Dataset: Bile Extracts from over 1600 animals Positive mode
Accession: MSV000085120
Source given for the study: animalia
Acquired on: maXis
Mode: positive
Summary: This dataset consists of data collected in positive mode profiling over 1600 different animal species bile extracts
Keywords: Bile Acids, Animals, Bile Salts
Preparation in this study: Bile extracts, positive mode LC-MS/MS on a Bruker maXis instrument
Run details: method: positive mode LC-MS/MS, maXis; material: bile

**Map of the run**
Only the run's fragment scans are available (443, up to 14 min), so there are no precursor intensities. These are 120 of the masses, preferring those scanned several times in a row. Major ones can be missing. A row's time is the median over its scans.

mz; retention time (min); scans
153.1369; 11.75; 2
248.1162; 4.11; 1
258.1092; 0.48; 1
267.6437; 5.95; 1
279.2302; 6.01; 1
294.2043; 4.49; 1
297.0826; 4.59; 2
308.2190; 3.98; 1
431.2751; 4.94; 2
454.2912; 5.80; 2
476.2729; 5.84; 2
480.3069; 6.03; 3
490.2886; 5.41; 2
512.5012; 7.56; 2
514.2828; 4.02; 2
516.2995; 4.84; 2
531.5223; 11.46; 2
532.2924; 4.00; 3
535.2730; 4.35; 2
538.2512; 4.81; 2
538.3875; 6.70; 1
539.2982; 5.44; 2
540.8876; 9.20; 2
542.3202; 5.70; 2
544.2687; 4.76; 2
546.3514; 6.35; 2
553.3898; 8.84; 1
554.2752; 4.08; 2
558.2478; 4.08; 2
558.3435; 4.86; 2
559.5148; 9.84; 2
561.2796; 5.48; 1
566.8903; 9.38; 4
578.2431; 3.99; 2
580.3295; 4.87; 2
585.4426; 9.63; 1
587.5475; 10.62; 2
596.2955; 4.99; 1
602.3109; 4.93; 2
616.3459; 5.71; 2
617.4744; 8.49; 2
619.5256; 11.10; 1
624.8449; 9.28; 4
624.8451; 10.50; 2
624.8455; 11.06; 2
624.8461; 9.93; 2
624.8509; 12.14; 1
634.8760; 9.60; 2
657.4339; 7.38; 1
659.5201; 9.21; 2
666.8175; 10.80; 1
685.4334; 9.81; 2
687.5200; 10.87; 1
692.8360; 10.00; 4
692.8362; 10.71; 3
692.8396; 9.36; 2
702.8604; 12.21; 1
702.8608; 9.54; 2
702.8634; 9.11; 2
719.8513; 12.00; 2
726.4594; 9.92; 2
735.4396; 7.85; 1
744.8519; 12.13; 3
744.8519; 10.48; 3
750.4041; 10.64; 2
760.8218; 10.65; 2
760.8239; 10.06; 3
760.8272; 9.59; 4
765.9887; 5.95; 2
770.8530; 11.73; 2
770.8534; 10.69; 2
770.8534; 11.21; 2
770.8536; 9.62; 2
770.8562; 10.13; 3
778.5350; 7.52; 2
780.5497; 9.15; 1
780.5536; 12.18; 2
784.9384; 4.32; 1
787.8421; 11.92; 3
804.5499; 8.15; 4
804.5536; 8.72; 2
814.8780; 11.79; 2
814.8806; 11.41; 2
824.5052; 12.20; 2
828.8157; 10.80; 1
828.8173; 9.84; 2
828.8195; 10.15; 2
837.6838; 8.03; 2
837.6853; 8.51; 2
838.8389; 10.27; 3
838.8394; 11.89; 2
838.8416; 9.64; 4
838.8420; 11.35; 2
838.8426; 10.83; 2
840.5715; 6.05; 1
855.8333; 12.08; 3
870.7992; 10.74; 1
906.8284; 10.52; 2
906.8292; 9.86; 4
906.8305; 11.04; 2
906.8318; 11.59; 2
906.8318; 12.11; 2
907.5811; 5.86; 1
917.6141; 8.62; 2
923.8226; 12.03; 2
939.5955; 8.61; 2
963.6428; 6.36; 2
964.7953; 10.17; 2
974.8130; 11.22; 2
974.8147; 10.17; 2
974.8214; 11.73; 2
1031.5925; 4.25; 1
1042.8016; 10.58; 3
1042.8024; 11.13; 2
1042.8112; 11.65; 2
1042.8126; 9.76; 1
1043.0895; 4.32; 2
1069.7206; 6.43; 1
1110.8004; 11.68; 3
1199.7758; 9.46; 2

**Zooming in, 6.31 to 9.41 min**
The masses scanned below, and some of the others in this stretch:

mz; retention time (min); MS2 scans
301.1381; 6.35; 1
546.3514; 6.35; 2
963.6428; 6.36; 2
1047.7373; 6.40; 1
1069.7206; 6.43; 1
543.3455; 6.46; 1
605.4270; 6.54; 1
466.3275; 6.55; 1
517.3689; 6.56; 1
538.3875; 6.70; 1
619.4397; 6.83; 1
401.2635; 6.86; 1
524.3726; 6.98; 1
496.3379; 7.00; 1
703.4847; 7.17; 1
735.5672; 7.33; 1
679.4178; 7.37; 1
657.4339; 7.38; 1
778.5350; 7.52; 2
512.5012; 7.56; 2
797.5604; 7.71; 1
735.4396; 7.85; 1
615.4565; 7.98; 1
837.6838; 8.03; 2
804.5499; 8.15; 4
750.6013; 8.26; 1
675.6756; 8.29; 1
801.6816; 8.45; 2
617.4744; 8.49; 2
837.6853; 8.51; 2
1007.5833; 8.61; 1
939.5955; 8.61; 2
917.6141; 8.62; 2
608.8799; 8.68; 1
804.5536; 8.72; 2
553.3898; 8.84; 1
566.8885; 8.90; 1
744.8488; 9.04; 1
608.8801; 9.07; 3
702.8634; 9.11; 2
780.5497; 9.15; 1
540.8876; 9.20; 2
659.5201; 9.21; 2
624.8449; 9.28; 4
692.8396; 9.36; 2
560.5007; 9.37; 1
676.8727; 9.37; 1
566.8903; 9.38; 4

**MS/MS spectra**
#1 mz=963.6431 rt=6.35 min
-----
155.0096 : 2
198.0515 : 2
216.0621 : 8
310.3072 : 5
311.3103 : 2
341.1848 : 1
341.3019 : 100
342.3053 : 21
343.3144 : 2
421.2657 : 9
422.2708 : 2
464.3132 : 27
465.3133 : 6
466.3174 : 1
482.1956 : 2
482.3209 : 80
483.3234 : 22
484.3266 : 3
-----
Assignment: Ion formula C46H97N2O14P2+; adduct and structure open. (p = 0.95). Class: Glycerophospholipids.
Assigned peaks:
216.0621 C5H15NO6P+
310.3072 C20H40NO+
341.3019 C21H41O3+

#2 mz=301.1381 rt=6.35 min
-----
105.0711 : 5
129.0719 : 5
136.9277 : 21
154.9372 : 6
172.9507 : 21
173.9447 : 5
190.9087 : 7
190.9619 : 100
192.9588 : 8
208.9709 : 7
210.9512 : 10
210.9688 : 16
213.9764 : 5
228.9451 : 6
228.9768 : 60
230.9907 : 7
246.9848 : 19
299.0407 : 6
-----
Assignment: Ion formula probably C16H22NaO4+. This ion alone may not settle the call. Some main peaks are unassigned, so the spectrum may be mixed.

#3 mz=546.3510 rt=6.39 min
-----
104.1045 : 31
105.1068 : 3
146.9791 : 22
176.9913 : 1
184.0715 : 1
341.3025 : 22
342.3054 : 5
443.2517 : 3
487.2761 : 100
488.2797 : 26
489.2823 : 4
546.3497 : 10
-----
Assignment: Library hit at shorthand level: LPC 18:0 | C26H54NO7P | [M+Na]+. Branching and the place of the chain on the backbone are not determined. (lysophosphatidylcholine).
Assigned peaks:
176.9913 C3H7NaO5P+
341.3025 C21H41O3+
443.2517 C21H41NaO6P+
487.2761 C23H45NaO7P+
546.3497 precursor

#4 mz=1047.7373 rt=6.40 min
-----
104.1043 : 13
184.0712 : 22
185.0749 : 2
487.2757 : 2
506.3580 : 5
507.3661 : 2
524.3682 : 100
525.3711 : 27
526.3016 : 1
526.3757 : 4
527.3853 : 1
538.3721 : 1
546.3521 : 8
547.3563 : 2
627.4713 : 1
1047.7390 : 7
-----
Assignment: Elutes with scan 3, and the two masses fit one molecule, C26H54NO7P, as [M+Na]+ there and [2M+H]+ here. So this ion is probably C52H109N2O14P2+.

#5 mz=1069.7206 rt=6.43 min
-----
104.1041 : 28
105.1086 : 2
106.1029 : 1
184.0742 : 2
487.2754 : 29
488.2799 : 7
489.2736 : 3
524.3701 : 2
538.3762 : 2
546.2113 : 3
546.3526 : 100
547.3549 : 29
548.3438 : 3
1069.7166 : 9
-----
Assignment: Elutes with scan 3, and the two masses fit one molecule, C26H54NO7P, as [M+Na]+ there and [2M+Na]+ here. So this ion is probably C52H108N2NaO14P2+.

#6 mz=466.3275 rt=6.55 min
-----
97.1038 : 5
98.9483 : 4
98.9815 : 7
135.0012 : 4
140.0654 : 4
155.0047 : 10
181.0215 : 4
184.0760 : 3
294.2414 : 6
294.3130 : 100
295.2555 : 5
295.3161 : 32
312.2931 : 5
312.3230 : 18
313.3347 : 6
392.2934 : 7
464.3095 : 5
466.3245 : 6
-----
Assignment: C23H49NO6P+; most likely C23H48NO6P as [M+H]+. No structure assigned. (p = 0.95). Class: Glycerophospholipids.
Assigned peaks:
294.3130 C20H40N+
312.3230 C20H42NO+
392.2934 C20H43NO4P+
466.3245 precursor
Structure candidates for C23H48NO6P [M+H]+, most likely first:
CCCCCCCCC=CCCCCCCCCNCCOP(=O)(O)OCC(O)CO (in silico) 9%
something else 91%

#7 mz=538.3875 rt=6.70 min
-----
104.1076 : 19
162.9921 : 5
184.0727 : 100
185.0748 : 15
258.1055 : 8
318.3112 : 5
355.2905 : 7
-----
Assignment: [M+H]+ of LPC 19:0, C27H56NO7P (rule-based lipid annotation). Branching and the place of the chain on the backbone are not determined.
Assigned peaks:
104.1076 C5H14NO+
184.0727 C5H15NO4P+

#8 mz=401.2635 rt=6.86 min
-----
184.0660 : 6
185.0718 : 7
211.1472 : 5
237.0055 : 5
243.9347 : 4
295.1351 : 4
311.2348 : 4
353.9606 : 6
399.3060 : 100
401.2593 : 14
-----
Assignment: Ion formula probably C25H37O4+. This scan alone may not settle the call. Some main peaks are unassigned, so the spectrum may be mixed.

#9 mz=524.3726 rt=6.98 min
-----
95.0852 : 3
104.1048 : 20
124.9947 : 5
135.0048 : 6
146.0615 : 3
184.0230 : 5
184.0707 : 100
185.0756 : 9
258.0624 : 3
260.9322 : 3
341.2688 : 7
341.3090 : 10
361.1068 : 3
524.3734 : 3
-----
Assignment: Ion formula C26H55NO7P+; adduct and structure open. This scan alone may not settle the call.

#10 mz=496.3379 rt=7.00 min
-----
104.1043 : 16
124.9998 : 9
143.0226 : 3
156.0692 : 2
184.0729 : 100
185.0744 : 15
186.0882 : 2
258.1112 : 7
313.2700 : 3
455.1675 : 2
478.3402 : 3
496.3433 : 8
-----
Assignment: Ion formula C24H51NO7P+; adduct and structure open. (p = 0.99). Class: Glycerophospholipids.
Assigned peaks:
124.9998 C2H6O4P+
184.0729 C5H15NO4P+
496.3433 precursor

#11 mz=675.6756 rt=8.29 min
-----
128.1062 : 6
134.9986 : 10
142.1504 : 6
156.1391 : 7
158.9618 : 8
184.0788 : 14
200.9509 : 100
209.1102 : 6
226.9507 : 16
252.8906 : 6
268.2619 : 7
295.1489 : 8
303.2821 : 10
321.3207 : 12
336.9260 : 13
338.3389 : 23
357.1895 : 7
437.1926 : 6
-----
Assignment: Ion formula C44H87N2O2+; adduct and structure open. This scan alone may not settle the call. Some main peaks are unassigned, so the spectrum may be mixed.

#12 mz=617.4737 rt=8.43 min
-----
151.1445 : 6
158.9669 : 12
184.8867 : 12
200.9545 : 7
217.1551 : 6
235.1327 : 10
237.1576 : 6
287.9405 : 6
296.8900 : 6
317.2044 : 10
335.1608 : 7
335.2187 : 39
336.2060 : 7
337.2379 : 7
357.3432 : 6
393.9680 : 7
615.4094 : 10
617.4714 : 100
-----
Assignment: Ion formula C36H66NaO6+; adduct and structure open. This scan alone may not settle the call.

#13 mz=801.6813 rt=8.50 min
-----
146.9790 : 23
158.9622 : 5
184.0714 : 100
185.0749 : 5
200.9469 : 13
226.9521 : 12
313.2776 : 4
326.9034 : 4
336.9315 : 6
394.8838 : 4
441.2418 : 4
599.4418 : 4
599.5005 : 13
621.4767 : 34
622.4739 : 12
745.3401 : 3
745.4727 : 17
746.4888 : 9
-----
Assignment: Probably SM 41:1;O2, C46H93N2O6P, as [M+H]+.

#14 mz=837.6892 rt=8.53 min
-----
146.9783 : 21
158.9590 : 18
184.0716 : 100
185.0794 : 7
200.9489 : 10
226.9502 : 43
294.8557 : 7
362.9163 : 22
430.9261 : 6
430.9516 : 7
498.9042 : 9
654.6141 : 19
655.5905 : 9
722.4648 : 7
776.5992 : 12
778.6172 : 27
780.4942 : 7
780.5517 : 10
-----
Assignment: Probably SM 44:4;O2, C49H93N2O6P, as [M+H]+. This scan alone may not settle the call. (p = 0.75).
Assigned peaks:
158.9590 C3N2O4P+
184.0716 C5H15NO4P+
778.6172 C46H85NO6P+

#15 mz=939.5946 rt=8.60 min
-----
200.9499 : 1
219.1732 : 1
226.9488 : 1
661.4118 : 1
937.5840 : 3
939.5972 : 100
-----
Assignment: Ion formula probably C51H88O13P+. This scan alone may not settle the call.

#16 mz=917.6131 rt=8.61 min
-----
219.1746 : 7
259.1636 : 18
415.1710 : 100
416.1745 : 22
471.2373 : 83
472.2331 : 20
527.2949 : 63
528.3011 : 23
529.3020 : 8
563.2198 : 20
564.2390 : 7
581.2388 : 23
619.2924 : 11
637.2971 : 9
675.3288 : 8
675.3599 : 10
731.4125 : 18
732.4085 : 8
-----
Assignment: Tentatively CC(C)(C)c1cc(CCC(=O)OCC(CO)(COC(=O)CCc2cc(C(C)(C)C)c(O)c(C(C)(C)C)c2)COC(=O)CCc2cc(C(C)(C)C)c(O)c(C(C)(C)C)c2)cc(C(C)(C)C)c1O (C56H84O10, [M+H]+). This scan alone may not settle the call. (p = 0.68).
Assigned peaks:
219.1746 C15H23O+
471.2373 C27H35O7+
527.2949 C31H43O7+
581.2388 C32H37O10+
619.2924 C36H43O9+
637.2971 C36H45O10+
731.4125 C44H59O9+
Structure candidates for C56H84O10 [M+H]+, most likely first:
CC(C)(C)c1cc(CCC(=O)OCC(CO)(COC(=O)CCc2cc(C(C)(C)C)c(O)c(C(C)(C)C)c2)COC(=O)CCc2cc(C(C)(C)C)c(O)c(C(C)(C)C)c2)cc(C(C)(C)C)c1O 68%
something else 32%

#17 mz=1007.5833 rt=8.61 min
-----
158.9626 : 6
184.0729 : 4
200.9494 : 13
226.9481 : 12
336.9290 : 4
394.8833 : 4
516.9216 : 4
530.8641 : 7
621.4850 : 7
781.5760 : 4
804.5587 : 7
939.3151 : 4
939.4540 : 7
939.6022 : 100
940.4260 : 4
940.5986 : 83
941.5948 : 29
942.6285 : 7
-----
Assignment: Ion formula probably C52H89NaO15P+. This ion alone may not settle the call.

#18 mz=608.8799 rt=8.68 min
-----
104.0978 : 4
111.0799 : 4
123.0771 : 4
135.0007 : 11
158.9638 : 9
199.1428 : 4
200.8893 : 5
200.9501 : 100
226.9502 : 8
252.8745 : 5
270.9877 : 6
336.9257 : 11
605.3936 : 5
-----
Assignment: Likely inorganic or metal-containing ion. (p = 0.80)

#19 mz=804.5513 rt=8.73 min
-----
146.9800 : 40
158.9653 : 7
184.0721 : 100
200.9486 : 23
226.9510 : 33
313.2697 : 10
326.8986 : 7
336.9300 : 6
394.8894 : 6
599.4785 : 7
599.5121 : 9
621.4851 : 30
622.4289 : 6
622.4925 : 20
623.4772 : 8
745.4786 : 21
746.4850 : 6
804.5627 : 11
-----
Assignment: Probably PC 38:7, C46H78NO8P, as [M+H]+. (p = 0.76).
Assigned peaks:
184.0721 C5H15NO4P+
599.4785 C35H68O5P+
745.4786 C43H70O8P+

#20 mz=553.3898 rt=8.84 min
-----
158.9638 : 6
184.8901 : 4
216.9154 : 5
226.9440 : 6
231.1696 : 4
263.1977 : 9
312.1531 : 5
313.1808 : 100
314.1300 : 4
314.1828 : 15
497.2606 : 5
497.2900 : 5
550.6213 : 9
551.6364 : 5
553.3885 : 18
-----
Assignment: Ion formula probably C30H58NaO5S+. (p = 0.71).
Assigned peaks:
231.1696 C14H24NaO+
553.3885 precursor
Structure candidates for C30H58O5S [M+Na]+, most likely first:
Didodecyl 3,3'-sulphinylbispropionate, CCCCCCCCCCCCOC(=O)CC[S+]([O-])CCC(=O)OCCCCCCCCCCCC 37%
something else 63%

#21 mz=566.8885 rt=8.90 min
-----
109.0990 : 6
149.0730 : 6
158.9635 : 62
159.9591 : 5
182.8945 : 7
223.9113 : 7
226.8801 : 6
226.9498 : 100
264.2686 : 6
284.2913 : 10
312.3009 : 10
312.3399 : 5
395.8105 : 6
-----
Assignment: Likely salt cluster ion. This scan alone may not settle the call. (p = 0.67)

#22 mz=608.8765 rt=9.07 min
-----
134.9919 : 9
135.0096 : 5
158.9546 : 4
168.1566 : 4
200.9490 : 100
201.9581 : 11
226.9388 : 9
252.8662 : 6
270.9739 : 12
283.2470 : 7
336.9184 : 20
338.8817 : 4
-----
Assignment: Likely inorganic or metal-containing ion. (p = 0.80)

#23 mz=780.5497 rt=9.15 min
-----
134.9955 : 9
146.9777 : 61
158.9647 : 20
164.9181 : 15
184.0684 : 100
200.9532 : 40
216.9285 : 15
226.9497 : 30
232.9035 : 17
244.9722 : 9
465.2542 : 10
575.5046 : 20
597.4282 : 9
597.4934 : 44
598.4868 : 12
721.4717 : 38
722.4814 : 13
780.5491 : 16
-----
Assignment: Ion formula probably C44H79NO8P+. This scan alone may not settle the call. Some main peaks are unassigned, so the spectrum may be mixed.

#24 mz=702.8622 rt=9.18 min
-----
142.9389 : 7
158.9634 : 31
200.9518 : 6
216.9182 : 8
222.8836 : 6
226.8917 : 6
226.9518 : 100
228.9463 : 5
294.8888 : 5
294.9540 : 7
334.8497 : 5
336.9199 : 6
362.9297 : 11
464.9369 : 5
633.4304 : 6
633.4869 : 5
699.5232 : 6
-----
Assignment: Likely salt cluster ion. (p = 0.87)

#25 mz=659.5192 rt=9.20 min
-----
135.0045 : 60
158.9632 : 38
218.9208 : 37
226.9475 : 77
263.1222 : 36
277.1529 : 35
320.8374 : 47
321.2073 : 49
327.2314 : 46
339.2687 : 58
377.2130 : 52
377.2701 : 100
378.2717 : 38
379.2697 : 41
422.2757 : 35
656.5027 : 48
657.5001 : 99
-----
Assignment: Ion formula probably C39H72NaO6+. This scan alone may not settle the call.

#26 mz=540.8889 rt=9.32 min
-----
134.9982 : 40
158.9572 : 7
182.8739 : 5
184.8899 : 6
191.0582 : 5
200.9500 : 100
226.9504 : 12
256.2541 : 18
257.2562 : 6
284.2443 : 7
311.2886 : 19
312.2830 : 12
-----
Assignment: Likely inorganic or metal-containing ion. (p = 0.80)

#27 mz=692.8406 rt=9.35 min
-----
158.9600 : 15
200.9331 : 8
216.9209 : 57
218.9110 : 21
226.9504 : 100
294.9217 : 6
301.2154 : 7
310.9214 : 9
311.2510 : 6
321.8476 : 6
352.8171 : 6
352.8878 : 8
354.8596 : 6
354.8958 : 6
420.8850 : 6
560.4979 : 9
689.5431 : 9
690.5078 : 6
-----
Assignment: Likely inorganic or metal-containing ion. (p = 0.80)

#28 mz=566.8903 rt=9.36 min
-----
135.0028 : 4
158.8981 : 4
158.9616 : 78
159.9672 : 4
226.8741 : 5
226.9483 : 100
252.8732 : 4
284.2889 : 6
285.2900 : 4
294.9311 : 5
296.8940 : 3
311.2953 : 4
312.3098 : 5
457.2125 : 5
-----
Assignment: Likely salt cluster ion. (p = 0.80)

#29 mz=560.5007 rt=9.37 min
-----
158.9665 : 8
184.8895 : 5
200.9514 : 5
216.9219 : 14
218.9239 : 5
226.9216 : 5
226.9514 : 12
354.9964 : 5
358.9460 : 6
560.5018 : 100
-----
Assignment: Likely inorganic or metal-containing ion. This scan alone may not settle the call. (p = 0.77)

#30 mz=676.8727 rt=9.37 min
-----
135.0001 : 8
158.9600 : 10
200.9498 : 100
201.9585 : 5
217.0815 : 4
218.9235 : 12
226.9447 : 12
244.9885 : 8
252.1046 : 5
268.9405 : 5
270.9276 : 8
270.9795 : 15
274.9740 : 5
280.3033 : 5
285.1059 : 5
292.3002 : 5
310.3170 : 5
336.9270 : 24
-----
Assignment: Likely inorganic or metal-containing ion. (p = 0.80)

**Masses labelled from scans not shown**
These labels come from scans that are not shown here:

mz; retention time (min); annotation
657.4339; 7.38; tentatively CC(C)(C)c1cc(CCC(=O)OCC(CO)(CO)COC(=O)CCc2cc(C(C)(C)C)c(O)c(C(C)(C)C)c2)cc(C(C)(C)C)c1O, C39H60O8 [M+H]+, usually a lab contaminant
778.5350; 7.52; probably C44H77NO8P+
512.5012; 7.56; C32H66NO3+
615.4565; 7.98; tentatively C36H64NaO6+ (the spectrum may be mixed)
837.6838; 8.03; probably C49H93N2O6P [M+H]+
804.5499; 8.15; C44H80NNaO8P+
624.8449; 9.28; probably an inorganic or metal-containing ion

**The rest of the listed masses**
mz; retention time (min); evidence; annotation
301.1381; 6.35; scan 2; tentatively C16H22NaO4+ (the spectrum may be mixed)
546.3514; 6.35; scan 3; putatively LPC 18:0, C26H54NO7P [M+Na]+
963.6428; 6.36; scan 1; C46H97N2O14P2+
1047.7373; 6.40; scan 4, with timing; probably [2M+H]+ of the molecule that gives 546.3514 (putatively LPC 18:0)
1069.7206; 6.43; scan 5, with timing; probably [2M+Na]+ of the molecule that gives 546.3514 (putatively LPC 18:0)
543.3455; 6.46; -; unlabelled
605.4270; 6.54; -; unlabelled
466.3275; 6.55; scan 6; probably C23H48NO6P [M+H]+
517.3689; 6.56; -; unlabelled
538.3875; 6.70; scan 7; LPC 19:0, C27H56NO7P [M+H]+
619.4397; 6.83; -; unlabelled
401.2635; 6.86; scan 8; tentatively C25H37O4+ (the spectrum may be mixed)
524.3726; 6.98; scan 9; probably C26H55NO7P+
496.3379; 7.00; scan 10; C24H51NO7P+
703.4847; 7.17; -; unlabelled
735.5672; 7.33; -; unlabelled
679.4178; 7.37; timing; probably [M+Na]+ of the molecule that gives 657.4339 (C39H60O8), usually a lab contaminant
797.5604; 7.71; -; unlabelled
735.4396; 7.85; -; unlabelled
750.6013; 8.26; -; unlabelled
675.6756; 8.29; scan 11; probably C44H87N2O2+ (the spectrum may be mixed)
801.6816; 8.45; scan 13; likely SM 41:1;O2, C46H93N2O6P [M+H]+
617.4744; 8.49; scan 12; probably C36H66NaO6+
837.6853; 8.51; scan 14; likely SM 44:4;O2, C49H93N2O6P [M+H]+
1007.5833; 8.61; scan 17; tentatively C52H89NaO15P+
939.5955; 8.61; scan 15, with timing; tentatively C51H88O13P+, though it may just be [M+Na]+ of the molecule that gives 917.6141 (C56H84O10), usually a lab contaminant
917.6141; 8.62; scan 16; tentatively CC(C)(C)c1cc(CCC(=O)OCC(CO)(COC(=O)CCc2cc(C(C)(C)C)c(O)c(C(C)(C)C)c2)COC(=O)CCc2cc(C(C)(C)C)c(O)c(C(C)(C)C)c2)cc(C(C)(C)C)c1O, C56H84O10 [M+H]+, usually a lab contaminant
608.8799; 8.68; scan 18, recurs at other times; probably an inorganic or metal-containing ion (perhaps background, or a peak's tail)
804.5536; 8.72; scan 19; likely PC 38:7, C46H78NO8P [M+H]+
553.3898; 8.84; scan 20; tentatively C30H58NaO5S+
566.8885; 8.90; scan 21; probably a salt cluster ion
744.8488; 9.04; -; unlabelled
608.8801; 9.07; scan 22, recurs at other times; probably an inorganic or metal-containing ion (perhaps background, or a peak's tail)
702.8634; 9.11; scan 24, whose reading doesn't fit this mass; unlabelled
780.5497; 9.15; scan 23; tentatively C44H79NO8P+ (the spectrum may be mixed)
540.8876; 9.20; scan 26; probably an inorganic or metal-containing ion
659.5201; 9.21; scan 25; tentatively C39H72NaO6+
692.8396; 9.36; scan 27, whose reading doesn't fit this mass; unlabelled
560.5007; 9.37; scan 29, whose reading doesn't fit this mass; unlabelled
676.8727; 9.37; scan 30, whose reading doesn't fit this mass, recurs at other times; unlabelled (perhaps background, or a peak's tail)
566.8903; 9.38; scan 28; probably a salt cluster ion

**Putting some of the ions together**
- At 6.35 min, 3 masses probably come from one molecule, putatively LPC 18:0 (C26H54NO7P): 546.3514 [M+Na]+, 1047.7373 [2M+H]+ and 1069.7206 [2M+Na]+.
- At 7.38 min, 2 masses probably come from one molecule, tentatively CC(C)(C)c1cc(CCC(=O)OCC(CO)(CO)COC(=O)CCc2cc(C(C)(C)C)c(O)c(C(C)(C)C)c2)cc(C(C)(C)C)c1O (C39H60O8), usually a lab contaminant: 657.4339 [M+H]+ and 679.4178 [M+Na]+.